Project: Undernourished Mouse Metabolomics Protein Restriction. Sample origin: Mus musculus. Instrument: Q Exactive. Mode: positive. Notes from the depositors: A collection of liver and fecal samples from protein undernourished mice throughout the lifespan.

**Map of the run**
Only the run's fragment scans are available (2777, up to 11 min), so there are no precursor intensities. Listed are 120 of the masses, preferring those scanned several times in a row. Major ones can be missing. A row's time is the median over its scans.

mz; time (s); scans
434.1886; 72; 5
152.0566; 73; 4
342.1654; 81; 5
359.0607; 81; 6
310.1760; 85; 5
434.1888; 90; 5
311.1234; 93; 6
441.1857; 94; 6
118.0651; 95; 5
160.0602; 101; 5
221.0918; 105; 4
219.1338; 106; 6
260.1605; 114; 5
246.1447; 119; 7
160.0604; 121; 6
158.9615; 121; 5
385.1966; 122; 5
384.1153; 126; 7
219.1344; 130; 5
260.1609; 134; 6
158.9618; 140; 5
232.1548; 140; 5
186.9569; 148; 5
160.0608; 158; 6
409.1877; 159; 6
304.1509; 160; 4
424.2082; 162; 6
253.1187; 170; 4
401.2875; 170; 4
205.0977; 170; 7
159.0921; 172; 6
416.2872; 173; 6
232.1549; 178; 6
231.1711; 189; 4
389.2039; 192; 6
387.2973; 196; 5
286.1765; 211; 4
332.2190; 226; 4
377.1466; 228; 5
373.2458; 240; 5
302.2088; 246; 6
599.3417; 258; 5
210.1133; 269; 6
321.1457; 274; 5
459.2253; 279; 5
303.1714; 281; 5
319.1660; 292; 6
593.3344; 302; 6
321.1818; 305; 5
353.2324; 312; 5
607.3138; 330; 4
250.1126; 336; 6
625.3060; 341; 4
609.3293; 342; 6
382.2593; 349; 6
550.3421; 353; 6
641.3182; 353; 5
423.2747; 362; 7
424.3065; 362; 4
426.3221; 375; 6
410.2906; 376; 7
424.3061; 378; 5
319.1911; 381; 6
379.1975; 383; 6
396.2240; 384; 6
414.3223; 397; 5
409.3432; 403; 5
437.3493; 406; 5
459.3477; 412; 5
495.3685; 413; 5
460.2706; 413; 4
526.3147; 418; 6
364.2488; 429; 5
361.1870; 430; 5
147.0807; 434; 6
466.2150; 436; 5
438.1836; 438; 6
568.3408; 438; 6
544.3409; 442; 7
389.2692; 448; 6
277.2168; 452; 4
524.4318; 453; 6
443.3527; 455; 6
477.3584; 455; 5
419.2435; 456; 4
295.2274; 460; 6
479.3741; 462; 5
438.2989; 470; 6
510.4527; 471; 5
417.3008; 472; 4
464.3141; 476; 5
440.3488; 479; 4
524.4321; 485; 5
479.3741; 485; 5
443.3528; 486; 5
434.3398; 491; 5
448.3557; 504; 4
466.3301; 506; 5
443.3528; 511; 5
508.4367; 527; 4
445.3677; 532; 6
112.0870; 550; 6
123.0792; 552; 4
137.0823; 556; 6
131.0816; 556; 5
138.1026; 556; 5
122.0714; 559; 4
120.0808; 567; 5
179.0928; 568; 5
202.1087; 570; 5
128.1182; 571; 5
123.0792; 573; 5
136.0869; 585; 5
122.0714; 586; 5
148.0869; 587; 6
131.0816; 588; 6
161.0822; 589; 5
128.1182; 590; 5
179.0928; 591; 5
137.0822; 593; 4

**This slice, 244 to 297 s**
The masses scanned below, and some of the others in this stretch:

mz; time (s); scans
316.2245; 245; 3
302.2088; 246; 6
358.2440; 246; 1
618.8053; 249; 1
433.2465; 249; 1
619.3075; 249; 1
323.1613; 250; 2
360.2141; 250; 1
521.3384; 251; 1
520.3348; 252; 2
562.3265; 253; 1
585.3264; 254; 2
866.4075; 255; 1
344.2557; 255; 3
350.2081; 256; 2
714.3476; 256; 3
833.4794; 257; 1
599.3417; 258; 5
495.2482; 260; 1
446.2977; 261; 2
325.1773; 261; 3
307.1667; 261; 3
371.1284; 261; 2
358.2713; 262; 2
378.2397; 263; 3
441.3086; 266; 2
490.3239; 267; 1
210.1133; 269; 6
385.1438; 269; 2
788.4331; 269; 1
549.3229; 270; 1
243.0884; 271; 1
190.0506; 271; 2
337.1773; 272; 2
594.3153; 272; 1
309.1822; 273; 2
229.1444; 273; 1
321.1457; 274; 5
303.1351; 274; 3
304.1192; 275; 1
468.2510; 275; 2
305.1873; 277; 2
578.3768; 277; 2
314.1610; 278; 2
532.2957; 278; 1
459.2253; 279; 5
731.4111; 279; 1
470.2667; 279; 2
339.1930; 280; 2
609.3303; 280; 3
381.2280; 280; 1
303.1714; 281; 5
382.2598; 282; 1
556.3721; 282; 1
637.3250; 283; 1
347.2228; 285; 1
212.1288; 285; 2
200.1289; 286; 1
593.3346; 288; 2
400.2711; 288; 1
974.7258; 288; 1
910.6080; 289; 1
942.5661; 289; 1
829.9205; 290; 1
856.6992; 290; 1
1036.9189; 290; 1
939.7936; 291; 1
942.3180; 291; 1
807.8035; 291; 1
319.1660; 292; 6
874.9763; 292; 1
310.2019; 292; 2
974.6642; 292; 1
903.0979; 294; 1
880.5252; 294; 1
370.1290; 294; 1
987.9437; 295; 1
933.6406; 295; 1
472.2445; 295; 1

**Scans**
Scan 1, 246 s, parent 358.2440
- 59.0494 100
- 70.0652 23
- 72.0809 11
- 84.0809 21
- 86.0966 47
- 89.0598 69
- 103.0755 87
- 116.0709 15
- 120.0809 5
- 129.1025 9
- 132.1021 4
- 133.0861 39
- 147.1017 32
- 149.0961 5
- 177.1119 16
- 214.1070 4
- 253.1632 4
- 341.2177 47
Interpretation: Composition C15H36NO8+; not identified further. Confidence 1.00. Class: Organooxygen compounds.
Peak formulas, by exact mass:
341.2177 C15H33O8+ loss of NH3
177.1119 C8H17O4+
149.0961 C10H13O+
147.1017 C7H15O3+
133.0861 C6H13O3+
103.0755 C5H11O2+
89.0598 C4H9O2+
59.0494 C3H7O+

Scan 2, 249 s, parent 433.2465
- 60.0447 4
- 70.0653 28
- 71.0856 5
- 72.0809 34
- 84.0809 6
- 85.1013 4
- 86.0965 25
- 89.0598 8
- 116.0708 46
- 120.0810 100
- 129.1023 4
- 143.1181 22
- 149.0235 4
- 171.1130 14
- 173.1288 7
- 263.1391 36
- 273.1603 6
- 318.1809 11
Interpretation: Likely formula C22H32N4O5 ([M+H]+, ion C22H33N4O5+). Confidence 0.97. Class: Polypeptides.
Chance of each structure for C22H32N4O5 [M+H]+:
CC(N)C(=O)NC(C(=O)NC(Cc1ccccc1)C(=O)N1CCCC1C(=O)O)C(C)C (in silico): 14%
not listed: 86%
Peak formulas, by exact mass:
318.1809 C17H24N3O3+
273.1603 C16H21N2O2+
263.1391 C14H19N2O3+
173.1288 C8H17N2O2+
171.1130 C8H15N2O2+
149.0235 C8H5O3+
143.1181 C7H15N2O+
129.1023 C6H13N2O+
120.0810 C8H10N+
116.0708 C5H10NO2+
86.0965 C5H12N+
84.0809 C5H10N+
72.0809 C4H10N+
71.0856 C5H11+
70.0653 C4H8N+
60.0447 C2H6NO+

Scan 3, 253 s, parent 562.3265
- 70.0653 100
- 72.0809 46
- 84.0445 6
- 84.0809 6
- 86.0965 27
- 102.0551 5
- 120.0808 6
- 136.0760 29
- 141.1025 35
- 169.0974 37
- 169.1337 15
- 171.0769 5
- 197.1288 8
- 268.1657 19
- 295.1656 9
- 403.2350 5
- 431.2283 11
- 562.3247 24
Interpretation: Low-mass fragments fit 171.0769 C7H11N2O3+, 169.1337 C9H17N2O+, 169.0974 C8H13N2O2+, 141.1025 C7H13N2O+, 136.0760 C8H10NO+, 120.0808 C8H10N+, 86.0965 C5H12N+, 84.0809 C5H10N+, 84.0445 C4H6NO+, 72.0809 C4H10N+, 70.0653 C4H8N+. Commonly read as 136.0760 (tyrosine immonium), 86.0965 (leucine or isoleucine immonium), 70.0653 (proline immonium), though other structures fit.

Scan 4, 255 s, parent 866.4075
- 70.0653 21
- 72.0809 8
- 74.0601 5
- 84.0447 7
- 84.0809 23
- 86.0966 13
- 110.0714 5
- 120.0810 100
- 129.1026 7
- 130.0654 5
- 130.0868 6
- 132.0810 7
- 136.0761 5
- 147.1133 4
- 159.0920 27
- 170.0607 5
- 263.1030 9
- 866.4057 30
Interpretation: Likely formula C41H55N9O12 ([M+H]+, ion C41H56N9O12+). Confidence 0.91. Class: Polypeptides.
Chance of each structure for C41H55N9O12 [M+H]+:
CC(=O)NC(C)C(=O)NC(Cc1ccccc1)C(=O)NC(CC(=O)O)C(=O)NCC(=O)NC(C(=O)NC(Cc1c[nH]c2ccccc12)C(=O)NC(CCCCN)C(=O)O)C(C)O (in silico): 12%
not listed: 88%
Peak formulas, by exact mass:
866.4057 C41H56N9O12+ precursor
263.1030 C13H15N2O4+
170.0607 C11H8NO+
159.0920 C10H11N2+
147.1133 C6H15N2O2+
136.0761 C8H10NO+
132.0810 C9H10N+
130.0868 C6H12NO2+
130.0654 C9H8N+
129.1026 C6H13N2O+
120.0810 C8H10N+
110.0714 C5H8N3+
86.0966 C5H12N+
84.0809 C5H10N+
84.0447 C4H6NO+
74.0601 C3H8NO+
72.0809 C4H10N+
70.0653 C4H8N+

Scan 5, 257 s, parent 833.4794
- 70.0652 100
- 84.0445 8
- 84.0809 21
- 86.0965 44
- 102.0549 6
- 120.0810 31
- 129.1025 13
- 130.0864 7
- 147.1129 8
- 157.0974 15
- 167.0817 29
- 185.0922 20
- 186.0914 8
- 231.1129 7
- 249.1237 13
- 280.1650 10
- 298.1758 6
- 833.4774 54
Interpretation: Best ion formula, uncertain: C40H65N8O11+. Confidence 0.52.
Peak formulas, by exact mass:
833.4774 C40H65N8O11+ precursor
298.1758 C14H24N3O4+
280.1650 C14H22N3O3+
249.1237 C13H17N2O3+
231.1129 C13H15N2O2+
186.0914 C12H12NO+
185.0922 C8H13N2O3+
167.0817 C8H11N2O2+
157.0974 C7H13N2O2+
147.1129 C6H15N2O2+
130.0864 C6H12NO2+
129.1025 C6H13N2O+
120.0810 C8H10N+
102.0549 C4H8NO2+
86.0965 C5H12N+
84.0809 C5H10N+
84.0445 C4H6NO+
70.0652 C4H8N+

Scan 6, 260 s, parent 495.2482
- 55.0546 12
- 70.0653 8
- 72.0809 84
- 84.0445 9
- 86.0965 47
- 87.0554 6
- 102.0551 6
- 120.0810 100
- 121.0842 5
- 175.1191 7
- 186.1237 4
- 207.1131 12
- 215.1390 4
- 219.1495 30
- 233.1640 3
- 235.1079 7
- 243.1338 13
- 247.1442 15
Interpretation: Best ion formula, uncertain: C23H35N4O8+. This spectrum alone may not be enough to confirm it. Confidence 0.68.
Chance of each structure for C23H34N4O8 [M+H]+:
CC(C)CC(NC(=O)C(CO)NC(=O)C(N)CCC(=O)O)C(=O)NC(Cc1ccccc1)C(=O)O (in silico): 12%
not listed: 88%
Peak formulas, by exact mass:
247.1442 C14H19N2O2+
243.1338 C11H19N2O4+
235.1079 C12H15N2O3+
219.1495 C13H19N2O+
215.1390 C10H19N2O3+
207.1131 C11H15N2O2+
175.1191 C6H15N4O2+
120.0810 C8H10N+
102.0551 C4H8NO2+
87.0554 C3H7N2O+
86.0965 C5H12N+
84.0445 C4H6NO+
72.0809 C4H10N+
70.0653 C4H8N+
55.0546 C4H7+

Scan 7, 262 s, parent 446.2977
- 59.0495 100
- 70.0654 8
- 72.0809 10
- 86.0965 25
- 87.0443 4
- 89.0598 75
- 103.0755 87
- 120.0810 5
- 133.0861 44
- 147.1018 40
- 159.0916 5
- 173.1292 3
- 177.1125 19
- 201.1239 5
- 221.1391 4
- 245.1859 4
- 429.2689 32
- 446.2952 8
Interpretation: Composition C19H44NO10+; not identified further. Confidence 1.00. Class: Organooxygen compounds.
Peak formulas, by exact mass:
446.2952 C19H44NO10+ precursor
429.2689 C19H41O10+ loss of NH3
177.1125 C8H17O4+
147.1018 C7H15O3+
133.0861 C6H13O3+
103.0755 C5H11O2+
89.0598 C4H9O2+
59.0495 C3H7O+

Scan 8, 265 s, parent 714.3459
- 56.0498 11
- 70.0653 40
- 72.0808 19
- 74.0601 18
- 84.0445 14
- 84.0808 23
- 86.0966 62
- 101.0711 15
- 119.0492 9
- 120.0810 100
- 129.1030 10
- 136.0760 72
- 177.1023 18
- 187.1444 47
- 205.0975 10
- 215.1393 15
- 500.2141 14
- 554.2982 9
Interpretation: Likely formula C34H47N7O10 ([M+H]+, ion C34H48N7O10+). Confidence 0.98. Class: Polypeptides.
Chance of each structure for C34H47N7O10 [M+H]+:
CC(C)CC(NC(=O)C(N)C(C)O)C(=O)NC(Cc1ccc(O)cc1)C(=O)NCC(=O)NC(Cc1ccccc1)C(=O)NC(CC(N)=O)C(=O)O (in silico): 17%
not listed: 83%
Peak formulas, by exact mass:
500.2141 C24H30N5O7+
215.1393 C10H19N2O3+
205.0975 C11H13N2O2+
187.1444 C9H19N2O2+
177.1023 C10H13N2O+
136.0760 C8H10NO+
129.1030 C6H13N2O+
120.0810 C8H10N+
119.0492 C8H7O+
101.0711 C4H9N2O+
86.0966 C5H12N+
84.0808 C5H10N+
84.0445 C4H6NO+
74.0601 C3H8NO+
72.0808 C4H10N+
70.0653 C4H8N+
56.0498 C3H6N+

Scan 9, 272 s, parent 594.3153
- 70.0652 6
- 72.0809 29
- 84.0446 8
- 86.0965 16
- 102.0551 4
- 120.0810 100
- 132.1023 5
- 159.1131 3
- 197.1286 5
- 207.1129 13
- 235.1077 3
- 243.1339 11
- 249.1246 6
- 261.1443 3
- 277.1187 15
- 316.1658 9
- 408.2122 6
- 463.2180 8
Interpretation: Likely formula C28H43N5O9 ([M+H]+, ion C28H44N5O9+). Confidence 0.96. Class: Carboxylic acids and derivatives.
Peak formulas, by exact mass:
463.2180 C22H31N4O7+
408.2122 C20H30N3O6+
316.1658 C17H22N3O3+
277.1187 C14H17N2O4+
249.1246 C13H17N2O3+
243.1339 C11H19N2O4+
207.1129 C11H15N2O2+
197.1286 C10H17N2O2+
132.1023 C6H14NO2+
120.0810 C8H10N+
102.0551 C4H8NO2+
86.0965 C5H12N+
84.0446 C4H6NO+
72.0809 C4H10N+
70.0652 C4H8N+

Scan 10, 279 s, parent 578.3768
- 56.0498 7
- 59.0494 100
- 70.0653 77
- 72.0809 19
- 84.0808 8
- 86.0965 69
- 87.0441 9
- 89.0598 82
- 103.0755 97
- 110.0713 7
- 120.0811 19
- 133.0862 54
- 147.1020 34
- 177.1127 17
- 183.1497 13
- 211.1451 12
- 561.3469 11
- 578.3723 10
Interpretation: Composition C25H56NO13+; not identified further. Confidence 0.99. Class: Organooxygen compounds.
Peak formulas, by exact mass:
578.3723 C25H56NO13+ precursor
561.3469 C25H53O13+ loss of NH3
177.1127 C8H17O4+
147.1020 C7H15O3+
133.0862 C6H13O3+
103.0755 C5H11O2+
89.0598 C4H9O2+
87.0441 C4H7O2+
59.0494 C3H7O+

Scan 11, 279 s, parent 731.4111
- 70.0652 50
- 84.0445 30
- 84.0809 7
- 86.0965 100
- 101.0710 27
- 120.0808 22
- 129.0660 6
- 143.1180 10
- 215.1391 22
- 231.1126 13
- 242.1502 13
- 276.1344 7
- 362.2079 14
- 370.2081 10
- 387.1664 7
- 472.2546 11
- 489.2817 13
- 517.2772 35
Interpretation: Likely formula C35H54N8O9 ([M+H]+, ion C35H55N8O9+). Confidence 0.96. Class: Polypeptides.
Peak formulas, by exact mass:
517.2772 C25H37N6O6+
276.1344 C14H18N3O3+
242.1502 C11H20N3O3+
231.1126 C13H15N2O2+
215.1391 C10H19N2O3+
143.1180 C7H15N2O+
129.0660 C5H9N2O2+
120.0808 C8H10N+
101.0710 C4H9N2O+
86.0965 C5H12N+
84.0809 C5H10N+
84.0445 C4H6NO+
70.0652 C4H8N+

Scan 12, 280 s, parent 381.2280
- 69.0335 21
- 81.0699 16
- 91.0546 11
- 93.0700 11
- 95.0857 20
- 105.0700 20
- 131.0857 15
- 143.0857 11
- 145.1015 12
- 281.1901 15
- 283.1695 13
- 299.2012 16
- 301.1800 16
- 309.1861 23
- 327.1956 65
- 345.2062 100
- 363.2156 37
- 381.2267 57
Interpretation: Best ion formula, uncertain: C21H33O6+. Confidence 0.78. Class: Steroids and steroid derivatives.
Peak formulas, by exact mass:
381.2267 C21H33O6+ precursor
363.2156 C21H31O5+ loss of H2O
345.2062 C21H29O4+ loss of 2 H2O
327.1956 C21H27O3+ loss of 3 H2O
309.1861 C21H25O2+
301.1800 C19H25O3+
299.2012 C20H27O2+
283.1695 C19H23O2+
281.1901 C20H25O+
145.1015 C11H13+
143.0857 C11H11+
131.0857 C10H11+
105.0700 C8H9+
95.0857 C7H11+
93.0700 C7H9+
91.0546 C7H7+
81.0699 C6H9+
69.0335 C4H5O+

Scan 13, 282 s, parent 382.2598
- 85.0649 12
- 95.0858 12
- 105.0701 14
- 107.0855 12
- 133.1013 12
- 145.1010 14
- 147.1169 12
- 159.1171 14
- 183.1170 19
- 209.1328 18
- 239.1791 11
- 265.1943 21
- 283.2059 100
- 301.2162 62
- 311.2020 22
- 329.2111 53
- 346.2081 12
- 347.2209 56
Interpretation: Likely formula C21H32O5 ([M+NH4]+, ion C21H36NO5+). Confidence 0.94. Class: Steroids and steroid derivatives.
Peak formulas, by exact mass:
347.2209 C21H31O4+ loss of H2O + NH3
329.2111 C21H29O3+ loss of 2 H2O + NH3
311.2020 C21H27O2+
301.2162 C20H29O2+
283.2059 C20H27O+
265.1943 C20H25+
239.1791 C18H23+
209.1328 C16H17+
183.1170 C14H15+
159.1171 C12H15+
147.1169 C11H15+
145.1010 C11H13+
133.1013 C10H13+
107.0855 C8H11+
105.0701 C8H9+
95.0858 C7H11+
85.0649 C5H9O+

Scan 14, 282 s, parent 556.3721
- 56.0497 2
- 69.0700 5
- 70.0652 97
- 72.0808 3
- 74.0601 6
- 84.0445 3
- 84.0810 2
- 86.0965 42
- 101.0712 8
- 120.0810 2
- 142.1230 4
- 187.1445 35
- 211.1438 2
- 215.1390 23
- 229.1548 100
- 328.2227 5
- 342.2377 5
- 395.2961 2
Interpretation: Likely formula C27H49N5O7 ([M+H]+, ion C27H50N5O7+). Confidence 0.99. Class: Polypeptides.
Peak formulas, by exact mass:
342.2377 C17H32N3O4+
328.2227 C16H30N3O4+
229.1548 C11H21N2O3+
215.1390 C10H19N2O3+
187.1445 C9H19N2O2+
101.0712 C4H9N2O+
86.0965 C5H12N+
74.0601 C3H8NO+
70.0652 C4H8N+
69.0700 C5H9+

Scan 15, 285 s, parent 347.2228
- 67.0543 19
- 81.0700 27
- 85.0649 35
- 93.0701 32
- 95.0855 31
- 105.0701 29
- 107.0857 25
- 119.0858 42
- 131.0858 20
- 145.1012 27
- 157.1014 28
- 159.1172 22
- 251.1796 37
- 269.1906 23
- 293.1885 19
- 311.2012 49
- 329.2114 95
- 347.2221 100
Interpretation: Elutes with scan 13, and together they fit one molecule, C21H32O5, as [M+NH4]+ there and [M+H-H2O]+ here. So this ion is probably C21H31O4+.
Peak formulas, by exact mass:
347.2221 C21H31O4+ precursor
329.2114 C21H29O3+ loss of H2O
311.2012 C21H27O2+ loss of 2 H2O
159.1172 C12H15+
157.1014 C12H13+
145.1012 C11H13+
131.0858 C10H11+
119.0858 C9H11+
107.0857 C8H11+
105.0701 C8H9+
95.0855 C7H11+
93.0701 C7H9+
81.0700 C6H9+
67.0543 C5H7+

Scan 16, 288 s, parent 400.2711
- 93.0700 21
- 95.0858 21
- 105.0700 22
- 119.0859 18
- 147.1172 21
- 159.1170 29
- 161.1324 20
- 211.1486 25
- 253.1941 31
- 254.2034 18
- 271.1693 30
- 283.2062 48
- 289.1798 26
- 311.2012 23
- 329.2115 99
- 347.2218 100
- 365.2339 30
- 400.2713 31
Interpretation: [M+NH4]+ of C21H34O6; a weak lead is CC12CCC(O)CC1CCC1C2C(O)CC2(C)C1CCC2(O)C(O)C(=O)O or something close to it. Confidence 0.51.
Chance of each structure for C21H34O6 [M+NH4]+:
CC12CCC(O)CC1CCC1C2C(O)CC2(C)C1CCC2(O)C(O)C(=O)O: 37%
not listed: 63%
Peak formulas, by exact mass:
400.2713 C21H38NO6+ precursor
365.2339 C21H33O5+ loss of H2O + NH3
347.2218 C21H31O4+ loss of 2 H2O + NH3
329.2115 C21H29O3+
311.2012 C21H27O2+
289.1798 C18H25O3+
283.2062 C20H27O+
271.1693 C18H23O2+
254.2034 C19H26+•
211.1486 C16H19+
161.1324 C12H17+
159.1170 C12H15+
147.1172 C11H15+
119.0859 C9H11+
105.0700 C8H9+
95.0858 C7H11+
93.0700 C7H9+

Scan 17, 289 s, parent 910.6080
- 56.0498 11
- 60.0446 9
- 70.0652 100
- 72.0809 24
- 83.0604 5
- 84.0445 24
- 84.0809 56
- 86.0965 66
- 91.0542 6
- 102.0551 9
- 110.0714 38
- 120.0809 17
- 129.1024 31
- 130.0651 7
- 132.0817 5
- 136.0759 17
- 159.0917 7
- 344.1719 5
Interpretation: Low-mass fragments fit 159.0917 C10H11N2+, 136.0759 C8H10NO+, 130.0651 C9H8N+, 129.1024 C6H13N2O+, 120.0809 C8H10N+, 110.0714 C5H8N3+, 102.0551 C4H8NO2+, 91.0542 C7H7+, 86.0965 C5H12N+, 84.0809 C5H10N+, 84.0445 C4H6NO+, 83.0604 C4H7N2+, 72.0809 C4H10N+, 70.0652 C4H8N+, 60.0446 C2H6NO+, 56.0498 C3H6N+. Commonly read as 136.0759 (tyrosine immonium), 120.0809 (phenylalanine immonium), 110.0714 (histidine immonium), though other structures fit.

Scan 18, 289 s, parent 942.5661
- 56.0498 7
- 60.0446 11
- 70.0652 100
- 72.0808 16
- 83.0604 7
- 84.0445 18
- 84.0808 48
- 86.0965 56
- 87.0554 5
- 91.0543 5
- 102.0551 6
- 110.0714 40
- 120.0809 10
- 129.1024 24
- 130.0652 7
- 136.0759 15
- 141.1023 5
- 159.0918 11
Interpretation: Low-mass fragments fit 159.0918 C10H11N2+, 141.1023 C7H13N2O+, 136.0759 C8H10NO+, 130.0652 C9H8N+, 129.1024 C6H13N2O+, 120.0809 C8H10N+, 110.0714 C5H8N3+, 102.0551 C4H8NO2+, 87.0554 C3H7N2O+, 86.0965 C5H12N+, 84.0808 C5H10N+, 84.0445 C4H6NO+, 83.0604 C4H7N2+, 72.0808 C4H10N+, 70.0652 C4H8N+, 60.0446 C2H6NO+, 56.0498 C3H6N+. Commonly read as 110.0714 (histidine immonium), 86.0965 (leucine or isoleucine immonium), 84.0808 (lysine or pipecolate immonium), though other structures fit.

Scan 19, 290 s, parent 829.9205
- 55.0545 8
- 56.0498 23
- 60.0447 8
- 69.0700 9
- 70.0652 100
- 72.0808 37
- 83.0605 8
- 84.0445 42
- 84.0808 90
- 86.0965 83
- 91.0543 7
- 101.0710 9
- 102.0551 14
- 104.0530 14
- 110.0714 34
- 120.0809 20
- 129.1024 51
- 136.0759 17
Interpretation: Low-mass fragments fit 136.0759 C8H10NO+, 129.1024 C6H13N2O+, 120.0809 C8H10N+, 110.0714 C5H8N3+, 102.0551 C4H8NO2+, 101.0710 C4H9N2O+, 91.0543 C7H7+, 86.0965 C5H12N+, 84.0808 C5H10N+, 84.0445 C4H6NO+, 83.0605 C4H7N2+, 72.0808 C4H10N+, 70.0652 C4H8N+, 69.0700 C5H9+, 60.0447 C2H6NO+, 56.0498 C3H6N+, 55.0545 C4H7+. Commonly read as 136.0759 (tyrosine immonium), 120.0809 (phenylalanine immonium), 110.0714 (histidine immonium), though other structures fit.

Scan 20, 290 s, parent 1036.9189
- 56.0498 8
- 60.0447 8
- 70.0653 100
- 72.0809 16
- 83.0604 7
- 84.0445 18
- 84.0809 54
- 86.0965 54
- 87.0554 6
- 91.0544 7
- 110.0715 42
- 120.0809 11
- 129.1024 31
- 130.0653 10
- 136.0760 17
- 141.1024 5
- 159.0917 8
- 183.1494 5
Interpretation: Low-mass fragments fit 159.0917 C10H11N2+, 141.1024 C7H13N2O+, 136.0760 C8H10NO+, 130.0653 C9H8N+, 129.1024 C6H13N2O+, 120.0809 C8H10N+, 110.0715 C5H8N3+, 91.0544 C7H7+, 87.0554 C3H7N2O+, 86.0965 C5H12N+, 84.0809 C5H10N+, 84.0445 C4H6NO+, 83.0604 C4H7N2+, 72.0809 C4H10N+, 70.0653 C4H8N+, 60.0447 C2H6NO+, 56.0498 C3H6N+. Commonly read as 136.0760 (tyrosine immonium), 110.0715 (histidine immonium), 86.0965 (leucine or isoleucine immonium), though other structures fit.

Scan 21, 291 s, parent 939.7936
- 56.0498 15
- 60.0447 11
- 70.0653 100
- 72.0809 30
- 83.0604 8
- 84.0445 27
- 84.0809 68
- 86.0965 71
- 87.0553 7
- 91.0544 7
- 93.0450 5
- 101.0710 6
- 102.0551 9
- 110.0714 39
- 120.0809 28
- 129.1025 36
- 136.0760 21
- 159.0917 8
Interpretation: Low-mass fragments fit 159.0917 C10H11N2+, 136.0760 C8H10NO+, 129.1025 C6H13N2O+, 120.0809 C8H10N+, 110.0714 C5H8N3+, 102.0551 C4H8NO2+, 101.0710 C4H9N2O+, 93.0450 C5H5N2+, 91.0544 C7H7+, 87.0553 C3H7N2O+, 86.0965 C5H12N+, 84.0809 C5H10N+, 84.0445 C4H6NO+, 83.0604 C4H7N2+, 72.0809 C4H10N+, 70.0653 C4H8N+, 60.0447 C2H6NO+, 56.0498 C3H6N+. Commonly read as 136.0760 (tyrosine immonium), 120.0809 (phenylalanine immonium), 110.0714 (histidine immonium), though other structures fit.

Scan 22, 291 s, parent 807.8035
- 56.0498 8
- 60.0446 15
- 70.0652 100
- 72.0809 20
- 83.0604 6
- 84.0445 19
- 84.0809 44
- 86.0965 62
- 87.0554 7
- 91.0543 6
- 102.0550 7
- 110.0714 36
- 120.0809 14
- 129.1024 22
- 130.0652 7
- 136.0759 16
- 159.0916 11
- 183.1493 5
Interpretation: Low-mass fragments fit 159.0916 C10H11N2+, 136.0759 C8H10NO+, 130.0652 C9H8N+, 129.1024 C6H13N2O+, 120.0809 C8H10N+, 110.0714 C5H8N3+, 102.0550 C4H8NO2+, 91.0543 C7H7+, 87.0554 C3H7N2O+, 86.0965 C5H12N+, 84.0809 C5H10N+, 84.0445 C4H6NO+, 83.0604 C4H7N2+, 72.0809 C4H10N+, 70.0652 C4H8N+, 60.0446 C2H6NO+, 56.0498 C3H6N+. Commonly read as 136.0759 (tyrosine immonium), 110.0714 (histidine immonium), 86.0965 (leucine or isoleucine immonium), though other structures fit.

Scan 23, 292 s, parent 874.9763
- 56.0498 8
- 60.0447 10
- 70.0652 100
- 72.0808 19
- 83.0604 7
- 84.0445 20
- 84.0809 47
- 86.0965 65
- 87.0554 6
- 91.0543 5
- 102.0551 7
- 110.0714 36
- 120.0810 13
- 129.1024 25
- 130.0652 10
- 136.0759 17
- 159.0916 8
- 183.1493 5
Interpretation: Low-mass fragments fit 159.0916 C10H11N2+, 136.0759 C8H10NO+, 130.0652 C9H8N+, 129.1024 C6H13N2O+, 120.0810 C8H10N+, 110.0714 C5H8N3+, 102.0551 C4H8NO2+, 91.0543 C7H7+, 87.0554 C3H7N2O+, 86.0965 C5H12N+, 84.0809 C5H10N+, 84.0445 C4H6NO+, 83.0604 C4H7N2+, 72.0808 C4H10N+, 70.0652 C4H8N+, 60.0447 C2H6NO+, 56.0498 C3H6N+. Commonly read as 136.0759 (tyrosine immonium), 110.0714 (histidine immonium), 86.0965 (leucine or isoleucine immonium), though other structures fit.

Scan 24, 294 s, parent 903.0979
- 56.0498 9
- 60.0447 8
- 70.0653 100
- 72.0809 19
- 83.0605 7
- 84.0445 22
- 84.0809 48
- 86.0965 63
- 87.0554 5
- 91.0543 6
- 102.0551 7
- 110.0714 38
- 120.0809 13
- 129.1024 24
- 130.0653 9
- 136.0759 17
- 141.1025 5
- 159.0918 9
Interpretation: Low-mass fragments fit 159.0918 C10H11N2+, 141.1025 C7H13N2O+, 136.0759 C8H10NO+, 130.0653 C9H8N+, 129.1024 C6H13N2O+, 120.0809 C8H10N+, 110.0714 C5H8N3+, 102.0551 C4H8NO2+, 91.0543 C7H7+, 87.0554 C3H7N2O+, 86.0965 C5H12N+, 84.0809 C5H10N+, 84.0445 C4H6NO+, 83.0605 C4H7N2+, 72.0809 C4H10N+, 70.0653 C4H8N+, 60.0447 C2H6NO+, 56.0498 C3H6N+. Commonly read as 136.0759 (tyrosine immonium), 110.0714 (histidine immonium), 86.0965 (leucine or isoleucine immonium), though other structures fit.

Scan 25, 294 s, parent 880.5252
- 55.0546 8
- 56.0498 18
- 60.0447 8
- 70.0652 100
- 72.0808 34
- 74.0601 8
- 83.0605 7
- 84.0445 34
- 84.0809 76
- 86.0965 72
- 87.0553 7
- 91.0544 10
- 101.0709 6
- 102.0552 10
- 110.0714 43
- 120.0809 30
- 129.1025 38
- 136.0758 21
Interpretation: Low-mass fragments fit 136.0758 C8H10NO+, 129.1025 C6H13N2O+, 120.0809 C8H10N+, 110.0714 C5H8N3+, 102.0552 C4H8NO2+, 101.0709 C4H9N2O+, 91.0544 C7H7+, 87.0553 C3H7N2O+, 86.0965 C5H12N+, 84.0809 C5H10N+, 84.0445 C4H6NO+, 83.0605 C4H7N2+, 74.0601 C3H8NO+, 72.0808 C4H10N+, 70.0652 C4H8N+, 60.0447 C2H6NO+, 56.0498 C3H6N+, 55.0546 C4H7+. Commonly read as 136.0758 (tyrosine immonium), 120.0809 (phenylalanine immonium), 110.0714 (histidine immonium), though other structures fit.

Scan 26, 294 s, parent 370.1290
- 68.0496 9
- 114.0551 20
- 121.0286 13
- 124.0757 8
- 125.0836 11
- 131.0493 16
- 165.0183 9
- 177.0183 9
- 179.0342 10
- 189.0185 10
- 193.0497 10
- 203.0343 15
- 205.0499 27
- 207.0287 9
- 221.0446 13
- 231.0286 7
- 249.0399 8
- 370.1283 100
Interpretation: Composition C20H20NO6+; not identified further. Confidence 0.98.
Peak formulas, by exact mass:
370.1283 C20H20NO6+ precursor
249.0399 C12H9O6+
231.0286 C12H7O5+
221.0446 C11H9O5+
207.0287 C10H7O5+
205.0499 C11H9O4+
203.0343 C11H7O4+
193.0497 C10H9O4+
179.0342 C9H7O4+
177.0183 C9H5O4+
165.0183 C8H5O4+
131.0493 C9H7O+
124.0757 C7H10NO+
121.0286 C7H5O2+
114.0551 C5H8NO2+
68.0496 C4H6N+

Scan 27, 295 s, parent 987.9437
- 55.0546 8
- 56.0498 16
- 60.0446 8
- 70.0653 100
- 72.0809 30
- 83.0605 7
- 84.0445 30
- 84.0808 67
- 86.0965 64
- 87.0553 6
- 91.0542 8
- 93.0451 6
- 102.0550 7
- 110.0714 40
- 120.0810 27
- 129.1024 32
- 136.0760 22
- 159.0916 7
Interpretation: Low-mass fragments fit 159.0916 C10H11N2+, 136.0760 C8H10NO+, 129.1024 C6H13N2O+, 120.0810 C8H10N+, 110.0714 C5H8N3+, 102.0550 C4H8NO2+, 93.0451 C5H5N2+, 91.0542 C7H7+, 87.0553 C3H7N2O+, 86.0965 C5H12N+, 84.0808 C5H10N+, 84.0445 C4H6NO+, 83.0605 C4H7N2+, 72.0809 C4H10N+, 70.0653 C4H8N+, 60.0446 C2H6NO+, 56.0498 C3H6N+, 55.0546 C4H7+. Commonly read as 136.0760 (tyrosine immonium), 120.0810 (phenylalanine immonium), 110.0714 (histidine immonium), though other structures fit.

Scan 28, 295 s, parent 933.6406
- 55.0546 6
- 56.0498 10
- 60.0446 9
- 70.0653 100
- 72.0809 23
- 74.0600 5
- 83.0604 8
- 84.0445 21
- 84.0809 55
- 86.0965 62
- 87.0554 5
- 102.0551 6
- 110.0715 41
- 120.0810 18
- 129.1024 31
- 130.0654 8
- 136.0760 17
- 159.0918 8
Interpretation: Low-mass fragments fit 159.0918 C10H11N2+, 136.0760 C8H10NO+, 130.0654 C9H8N+, 129.1024 C6H13N2O+, 120.0810 C8H10N+, 110.0715 C5H8N3+, 102.0551 C4H8NO2+, 87.0554 C3H7N2O+, 86.0965 C5H12N+, 84.0809 C5H10N+, 84.0445 C4H6NO+, 83.0604 C4H7N2+, 74.0600 C3H8NO+, 72.0809 C4H10N+, 70.0653 C4H8N+, 60.0446 C2H6NO+, 56.0498 C3H6N+, 55.0546 C4H7+. Commonly read as 136.0760 (tyrosine immonium), 120.0810 (phenylalanine immonium), 110.0715 (histidine immonium), though other structures fit.

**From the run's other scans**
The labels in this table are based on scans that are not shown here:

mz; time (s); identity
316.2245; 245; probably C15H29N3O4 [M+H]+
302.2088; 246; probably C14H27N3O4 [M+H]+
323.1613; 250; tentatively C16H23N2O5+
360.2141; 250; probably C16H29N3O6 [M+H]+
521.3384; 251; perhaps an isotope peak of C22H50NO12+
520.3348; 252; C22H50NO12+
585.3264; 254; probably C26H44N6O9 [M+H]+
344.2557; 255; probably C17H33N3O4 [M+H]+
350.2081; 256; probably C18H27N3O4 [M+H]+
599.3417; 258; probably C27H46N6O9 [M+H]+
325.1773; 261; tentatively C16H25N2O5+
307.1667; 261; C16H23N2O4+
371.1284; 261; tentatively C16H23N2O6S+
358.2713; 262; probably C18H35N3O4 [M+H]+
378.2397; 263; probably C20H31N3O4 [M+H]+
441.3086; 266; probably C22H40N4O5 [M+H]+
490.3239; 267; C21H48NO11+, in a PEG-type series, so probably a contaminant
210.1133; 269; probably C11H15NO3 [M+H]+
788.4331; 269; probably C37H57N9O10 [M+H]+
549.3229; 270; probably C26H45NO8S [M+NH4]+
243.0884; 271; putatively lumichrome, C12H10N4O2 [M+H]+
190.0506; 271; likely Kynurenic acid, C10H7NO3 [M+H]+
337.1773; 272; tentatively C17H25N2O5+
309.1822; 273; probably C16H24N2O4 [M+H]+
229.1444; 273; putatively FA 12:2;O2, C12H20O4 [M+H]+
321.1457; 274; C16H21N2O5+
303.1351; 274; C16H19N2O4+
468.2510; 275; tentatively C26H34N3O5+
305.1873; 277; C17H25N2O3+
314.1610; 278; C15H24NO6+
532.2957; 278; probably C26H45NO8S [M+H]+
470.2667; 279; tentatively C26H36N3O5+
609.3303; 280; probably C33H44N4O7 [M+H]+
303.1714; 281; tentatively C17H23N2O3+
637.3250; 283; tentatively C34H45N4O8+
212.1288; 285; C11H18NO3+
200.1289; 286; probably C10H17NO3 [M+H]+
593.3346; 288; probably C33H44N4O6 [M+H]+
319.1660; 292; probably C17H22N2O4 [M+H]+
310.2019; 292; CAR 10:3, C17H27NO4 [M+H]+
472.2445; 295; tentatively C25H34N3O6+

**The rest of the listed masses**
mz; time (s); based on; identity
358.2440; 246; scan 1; C15H36NO8+, in a PEG-type series, so probably a contaminant
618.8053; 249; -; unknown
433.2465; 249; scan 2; probably C22H32N4O5 [M+H]+
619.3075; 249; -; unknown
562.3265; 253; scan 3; unknown
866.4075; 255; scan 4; probably C41H55N9O12 [M+H]+
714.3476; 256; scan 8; probably C34H47N7O10 [M+H]+
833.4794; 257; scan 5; tentatively C40H65N8O11+
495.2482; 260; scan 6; tentatively C23H35N4O8+
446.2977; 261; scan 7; C19H44NO10+, in a PEG-type series, so probably a contaminant
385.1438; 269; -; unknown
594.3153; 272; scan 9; probably C28H43N5O9 [M+H]+
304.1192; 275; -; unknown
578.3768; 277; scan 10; C25H56NO13+, in a PEG-type series, so probably a contaminant
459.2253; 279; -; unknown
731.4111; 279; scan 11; probably C35H54N8O9 [M+H]+
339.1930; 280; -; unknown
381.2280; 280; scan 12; tentatively C21H33O6+
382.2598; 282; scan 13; probably C21H32O5 [M+NH4]+
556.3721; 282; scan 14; probably C27H49N5O7 [M+H]+
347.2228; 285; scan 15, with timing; probably [M+H-2H2O]+ of the molecule that gives 400.2711 (C21H34O6)
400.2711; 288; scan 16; tentatively CC12CCC(O)CC1CCC1C2C(O)CC2(C)C1CCC2(O)C(O)C(=O)O or an isomer, C21H34O6 [M+NH4]+
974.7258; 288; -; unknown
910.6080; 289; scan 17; unknown
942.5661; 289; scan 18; unknown
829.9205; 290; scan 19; unknown
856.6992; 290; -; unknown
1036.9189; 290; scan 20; unknown
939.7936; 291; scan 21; unknown
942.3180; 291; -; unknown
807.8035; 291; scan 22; unknown
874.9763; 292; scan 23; unknown
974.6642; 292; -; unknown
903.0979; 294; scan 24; unknown
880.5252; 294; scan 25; unknown
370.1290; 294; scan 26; C20H20NO6+
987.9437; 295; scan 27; unknown
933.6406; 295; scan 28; unknown

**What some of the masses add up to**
- At 288 s, 2 masses probably come from one molecule, tentatively CC12CCC(O)CC1CCC1C2C(O)CC2(C)C1CCC2(O)C(O)C(=O)O or an isomer (C21H34O6): 400.2711 [M+NH4]+ and 347.2228 [M+H-2H2O]+.